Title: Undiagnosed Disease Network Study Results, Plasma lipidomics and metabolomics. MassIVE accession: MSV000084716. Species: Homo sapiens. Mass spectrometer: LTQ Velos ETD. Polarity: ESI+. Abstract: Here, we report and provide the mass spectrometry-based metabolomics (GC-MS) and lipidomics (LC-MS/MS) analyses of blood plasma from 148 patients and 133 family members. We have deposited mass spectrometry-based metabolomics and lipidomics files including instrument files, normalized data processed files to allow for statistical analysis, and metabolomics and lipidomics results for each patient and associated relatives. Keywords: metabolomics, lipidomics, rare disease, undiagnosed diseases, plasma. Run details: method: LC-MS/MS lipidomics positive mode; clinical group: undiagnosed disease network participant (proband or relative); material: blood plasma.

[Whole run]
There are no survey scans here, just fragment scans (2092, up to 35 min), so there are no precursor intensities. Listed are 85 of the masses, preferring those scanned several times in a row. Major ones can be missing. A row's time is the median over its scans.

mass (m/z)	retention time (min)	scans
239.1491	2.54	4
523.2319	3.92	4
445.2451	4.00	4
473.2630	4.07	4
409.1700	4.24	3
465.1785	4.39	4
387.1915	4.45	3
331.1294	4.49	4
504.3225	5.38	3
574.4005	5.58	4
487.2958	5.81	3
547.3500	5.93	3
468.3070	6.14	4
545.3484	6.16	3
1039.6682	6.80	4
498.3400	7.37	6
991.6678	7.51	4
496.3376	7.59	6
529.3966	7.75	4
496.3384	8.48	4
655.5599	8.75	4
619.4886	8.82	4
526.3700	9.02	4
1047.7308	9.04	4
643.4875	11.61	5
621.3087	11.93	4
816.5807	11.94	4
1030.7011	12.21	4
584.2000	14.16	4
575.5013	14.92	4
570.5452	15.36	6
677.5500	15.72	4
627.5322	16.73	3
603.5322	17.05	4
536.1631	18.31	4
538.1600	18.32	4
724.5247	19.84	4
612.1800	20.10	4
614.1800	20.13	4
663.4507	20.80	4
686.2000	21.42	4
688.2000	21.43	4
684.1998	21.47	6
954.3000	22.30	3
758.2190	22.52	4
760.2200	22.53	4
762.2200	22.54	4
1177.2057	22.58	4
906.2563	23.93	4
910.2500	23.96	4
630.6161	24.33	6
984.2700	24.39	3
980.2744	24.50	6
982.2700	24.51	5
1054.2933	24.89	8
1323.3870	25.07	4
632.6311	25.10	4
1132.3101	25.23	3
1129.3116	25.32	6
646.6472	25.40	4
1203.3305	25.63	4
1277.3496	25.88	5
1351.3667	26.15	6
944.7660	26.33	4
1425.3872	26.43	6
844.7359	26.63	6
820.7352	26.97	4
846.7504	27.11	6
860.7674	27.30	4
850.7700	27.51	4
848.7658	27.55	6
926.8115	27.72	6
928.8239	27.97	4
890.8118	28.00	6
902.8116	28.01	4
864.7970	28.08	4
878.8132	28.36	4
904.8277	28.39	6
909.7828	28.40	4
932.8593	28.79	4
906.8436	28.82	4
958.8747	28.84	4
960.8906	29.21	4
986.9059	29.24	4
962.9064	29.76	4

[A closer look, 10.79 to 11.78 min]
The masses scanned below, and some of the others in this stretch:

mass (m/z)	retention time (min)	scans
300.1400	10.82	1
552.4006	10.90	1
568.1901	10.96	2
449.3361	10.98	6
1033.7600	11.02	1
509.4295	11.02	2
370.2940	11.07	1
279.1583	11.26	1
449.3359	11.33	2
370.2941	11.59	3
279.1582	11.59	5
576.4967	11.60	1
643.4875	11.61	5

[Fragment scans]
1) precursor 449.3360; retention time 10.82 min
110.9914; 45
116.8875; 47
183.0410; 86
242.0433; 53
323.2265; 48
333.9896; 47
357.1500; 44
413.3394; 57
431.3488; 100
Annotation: Tentative composition C26H45N2O4+. A better scan would help confirm this.

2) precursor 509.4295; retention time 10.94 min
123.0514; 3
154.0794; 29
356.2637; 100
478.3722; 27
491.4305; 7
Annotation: Tentative composition C30H57N2O4+. A better scan would help confirm this.

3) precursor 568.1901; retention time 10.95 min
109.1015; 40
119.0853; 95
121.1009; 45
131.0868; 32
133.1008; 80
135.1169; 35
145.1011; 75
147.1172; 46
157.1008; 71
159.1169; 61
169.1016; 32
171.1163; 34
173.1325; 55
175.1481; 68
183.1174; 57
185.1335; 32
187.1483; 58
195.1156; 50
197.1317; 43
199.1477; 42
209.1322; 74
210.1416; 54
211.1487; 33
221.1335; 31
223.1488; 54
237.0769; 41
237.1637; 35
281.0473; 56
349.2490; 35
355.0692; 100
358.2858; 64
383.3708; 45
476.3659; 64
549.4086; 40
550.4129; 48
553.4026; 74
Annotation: Small ions: 173.1325 C13H17+, 171.1163 C13H15+, 169.1016 C13H13+, 159.1169 C12H15+, 157.1008 C12H13+, 147.1172 C11H15+, 145.1011 C11H13+, 135.1169 C10H15+, 133.1008 C10H13+, 121.1009 C9H13+, 119.0853 C9H11+, 109.1015 C8H13+.

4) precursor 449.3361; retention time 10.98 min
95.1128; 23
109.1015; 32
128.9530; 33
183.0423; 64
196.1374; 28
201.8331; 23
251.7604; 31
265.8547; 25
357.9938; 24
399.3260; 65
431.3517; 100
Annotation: Tentative composition C26H45N2O4+. A better scan would help confirm this.

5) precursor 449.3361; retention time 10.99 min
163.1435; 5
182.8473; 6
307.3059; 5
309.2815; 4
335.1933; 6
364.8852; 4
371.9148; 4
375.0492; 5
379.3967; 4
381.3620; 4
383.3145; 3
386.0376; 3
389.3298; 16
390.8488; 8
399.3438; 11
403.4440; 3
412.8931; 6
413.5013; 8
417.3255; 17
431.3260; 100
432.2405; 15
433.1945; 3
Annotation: Tentative composition C26H45N2O4+. Estimated probability 0.88.
Peak formulas, by exact mass:
- 163.1435: C7H19N2O2+
- 389.3298: C25H43NO2+•
- 431.3260: C26H43N2O3+ (loss of H2O)

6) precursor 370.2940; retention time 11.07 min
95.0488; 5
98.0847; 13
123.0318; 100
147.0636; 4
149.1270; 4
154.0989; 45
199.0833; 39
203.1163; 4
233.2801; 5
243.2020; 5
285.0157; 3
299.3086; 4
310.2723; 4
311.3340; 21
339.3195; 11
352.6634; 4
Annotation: Tentative composition C21H40NO4+. Estimated probability 0.78.
Peak formulas, by exact mass:
- 95.0488: C6H7O+
- 123.0318: C6H5NO2+•

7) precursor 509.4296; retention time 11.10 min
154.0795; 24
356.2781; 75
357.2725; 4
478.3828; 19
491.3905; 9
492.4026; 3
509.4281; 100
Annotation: Tentative composition C30H57N2O4+. A better scan would help confirm this. Estimated probability 0.64.
Peak formulas, by exact mass:
- 356.2781: C20H38NO4+
- 357.2725: C19H37N2O4+
- 492.4026: C30H54NO4+ (loss of NH3)
- 509.4281: C30H57N2O4+ (precursor)
Chance of each structure for C30H56N2O4 [M+H]+:
- Bis(1,2,2,6,6-pentamethyl-4-piperidyl) sebacate, CN1C(C)(C)CC(OC(=O)CCCCCCCCC(=O)OC2CC(C)(C)N(C)C(C)(C)C2)CC1(C)C: 0.24
- CN1CCC(OC(=O)C(CCCCCCCC(=O)O)C2CCN(C)C(C)(C)C2(C)C)C(C)(C)C1(C)C: 0.03
- bis(1,2,2,5,5-pentamethylpiperidin-4-yl) decanedioate, CN1CC(C)(C)C(OC(=O)CCCCCCCCC(=O)OC2CC(C)(C)N(C)CC2(C)C)CC1(C)C: 0.03
- none of these: 0.70

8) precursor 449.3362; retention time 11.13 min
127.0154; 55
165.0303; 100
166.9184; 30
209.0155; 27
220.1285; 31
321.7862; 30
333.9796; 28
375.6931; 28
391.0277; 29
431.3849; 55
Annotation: Tentative composition C26H45N2O4+. A better scan would help confirm this.

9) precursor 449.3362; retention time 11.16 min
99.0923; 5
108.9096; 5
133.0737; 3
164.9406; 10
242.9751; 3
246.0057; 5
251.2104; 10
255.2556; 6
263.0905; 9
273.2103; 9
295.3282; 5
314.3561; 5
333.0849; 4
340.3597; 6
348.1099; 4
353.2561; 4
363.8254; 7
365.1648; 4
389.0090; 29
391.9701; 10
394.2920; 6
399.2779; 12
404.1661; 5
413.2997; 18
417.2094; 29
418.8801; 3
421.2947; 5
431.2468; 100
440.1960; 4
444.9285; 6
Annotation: Tentative composition C26H45N2O4+. A better scan would help confirm this. Some main peaks are unassigned, so the spectrum may be mixed.

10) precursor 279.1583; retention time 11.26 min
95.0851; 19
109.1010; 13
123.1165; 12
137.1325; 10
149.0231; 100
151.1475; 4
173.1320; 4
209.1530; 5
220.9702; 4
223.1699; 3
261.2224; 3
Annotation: Likely formula C16H22O4 ([M+H]+, ion C16H23O4+). Estimated probability 0.95.
Peak formulas, by exact mass:
- 95.0851: C7H11+
- 109.1010: C8H13+
- 123.1165: C9H15+
- 137.1325: C10H17+
- 149.0231: C8H5O3+
- 151.1475: C11H19+
- 209.1530: C13H21O2+ (loss of C3H2O2)

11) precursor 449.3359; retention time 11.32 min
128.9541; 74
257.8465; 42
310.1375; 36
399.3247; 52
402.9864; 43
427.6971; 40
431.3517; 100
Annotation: Tentative composition C26H45N2O4+. A better scan would help confirm this.

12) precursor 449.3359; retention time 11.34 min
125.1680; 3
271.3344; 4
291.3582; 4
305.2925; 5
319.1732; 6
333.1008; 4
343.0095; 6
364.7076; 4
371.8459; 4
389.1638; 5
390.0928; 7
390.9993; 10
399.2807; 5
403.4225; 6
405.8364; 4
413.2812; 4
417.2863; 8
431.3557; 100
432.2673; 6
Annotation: Tentative composition C26H45N2O4+. A better scan would help confirm this. Some main peaks are unassigned, so the spectrum may be mixed.

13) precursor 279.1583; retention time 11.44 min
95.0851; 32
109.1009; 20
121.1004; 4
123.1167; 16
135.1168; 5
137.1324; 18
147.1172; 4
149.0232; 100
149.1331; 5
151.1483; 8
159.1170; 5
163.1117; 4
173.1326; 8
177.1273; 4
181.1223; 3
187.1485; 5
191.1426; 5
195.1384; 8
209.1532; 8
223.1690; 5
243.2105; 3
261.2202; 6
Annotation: Likely formula C16H22O4 ([M+H]+, ion C16H23O4+). Estimated probability 0.98.
Peak formulas, by exact mass:
- 95.0851: C7H11+
- 109.1009: C8H13+
- 121.1004: C9H13+
- 123.1167: C9H15+
- 135.1168: C10H15+
- 137.1324: C10H17+
- 149.0232: C8H5O3+
- 149.1331: C11H17+
- 151.1483: C11H19+
- 159.1170: C12H15+
- 173.1326: C13H17+
- 177.1273: C12H17O+
- 187.1485: C14H19+ (loss of C2H4O4)
- 191.1426: C13H19O+ (loss of C3H4O3)
- 195.1384: C12H19O2+ (loss of C4H4O2)
- 209.1532: C13H21O2+ (loss of C3H2O2)
- 223.1690: C14H23O2+ (loss of C2O2)

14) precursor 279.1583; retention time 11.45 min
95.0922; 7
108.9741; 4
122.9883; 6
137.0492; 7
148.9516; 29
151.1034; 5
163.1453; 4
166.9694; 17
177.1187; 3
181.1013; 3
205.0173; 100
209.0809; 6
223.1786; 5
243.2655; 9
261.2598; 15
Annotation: Composition C16H23O4+; not identified further. A better scan would help confirm this. Some main peaks are unassigned, so the spectrum may be mixed.

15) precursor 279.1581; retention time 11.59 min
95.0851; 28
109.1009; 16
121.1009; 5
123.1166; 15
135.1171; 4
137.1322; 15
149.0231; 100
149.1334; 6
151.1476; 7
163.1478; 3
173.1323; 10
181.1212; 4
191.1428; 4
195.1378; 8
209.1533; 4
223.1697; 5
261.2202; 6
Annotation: Likely formula C16H22O4 ([M+H]+, ion C16H23O4+). Estimated probability 0.99.
Peak formulas, by exact mass:
- 95.0851: C7H11+
- 109.1009: C8H13+
- 121.1009: C9H13+
- 123.1166: C9H15+
- 135.1171: C10H15+
- 137.1322: C10H17+
- 149.0231: C8H5O3+
- 151.1476: C11H19+
- 173.1323: C13H17+
- 181.1212: C11H17O2+ (loss of C5H6O2)
- 191.1428: C13H19O+ (loss of C3H4O3)
- 195.1378: C12H19O2+ (loss of C4H4O2)
- 209.1533: C13H21O2+ (loss of C3H2O2)
- 223.1697: C14H23O2+ (loss of C2O2)

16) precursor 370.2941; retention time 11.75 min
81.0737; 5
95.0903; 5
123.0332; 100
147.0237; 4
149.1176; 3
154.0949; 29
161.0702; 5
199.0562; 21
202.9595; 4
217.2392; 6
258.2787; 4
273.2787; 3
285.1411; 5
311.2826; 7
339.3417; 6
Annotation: Tentative composition C21H40NO4+. A better scan would help confirm this. Some main peaks are unassigned, so the spectrum may be mixed.

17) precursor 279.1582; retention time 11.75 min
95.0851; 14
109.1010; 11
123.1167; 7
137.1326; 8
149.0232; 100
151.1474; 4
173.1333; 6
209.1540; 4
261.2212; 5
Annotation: Likely formula C16H22O4 ([M+H]+, ion C16H23O4+). Estimated probability 0.95.
Peak formulas, by exact mass:
- 95.0851: C7H11+
- 109.1010: C8H13+
- 123.1167: C9H15+
- 137.1326: C10H17+
- 149.0232: C8H5O3+
- 151.1474: C11H19+
- 209.1540: C13H21O2+ (loss of C3H2O2)

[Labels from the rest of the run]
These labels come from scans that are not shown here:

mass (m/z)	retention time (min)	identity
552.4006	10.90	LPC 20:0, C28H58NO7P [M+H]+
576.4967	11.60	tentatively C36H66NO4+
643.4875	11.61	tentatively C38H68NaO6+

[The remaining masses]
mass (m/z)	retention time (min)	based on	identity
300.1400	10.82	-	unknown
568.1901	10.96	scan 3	unknown
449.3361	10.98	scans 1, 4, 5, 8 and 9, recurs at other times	tentatively C26H45N2O4+ (perhaps background, or a peak's tail)
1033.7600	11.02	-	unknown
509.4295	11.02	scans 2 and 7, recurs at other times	tentatively C30H57N2O4+ (perhaps background, or a peak's tail)
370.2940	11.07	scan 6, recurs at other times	tentatively C21H40NO4+ (perhaps background, or a peak's tail)
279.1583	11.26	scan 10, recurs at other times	probably C16H22O4 [M+H]+ (perhaps background, or a peak's tail)
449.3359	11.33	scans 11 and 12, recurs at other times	tentatively C26H45N2O4+ (perhaps background, or a peak's tail)
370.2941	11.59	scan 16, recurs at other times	tentatively C21H40NO4+ (the spectrum may be mixed) (perhaps background, or a peak's tail)
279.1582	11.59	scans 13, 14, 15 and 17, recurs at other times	probably C16H22O4 [M+H]+ (perhaps background, or a peak's tail)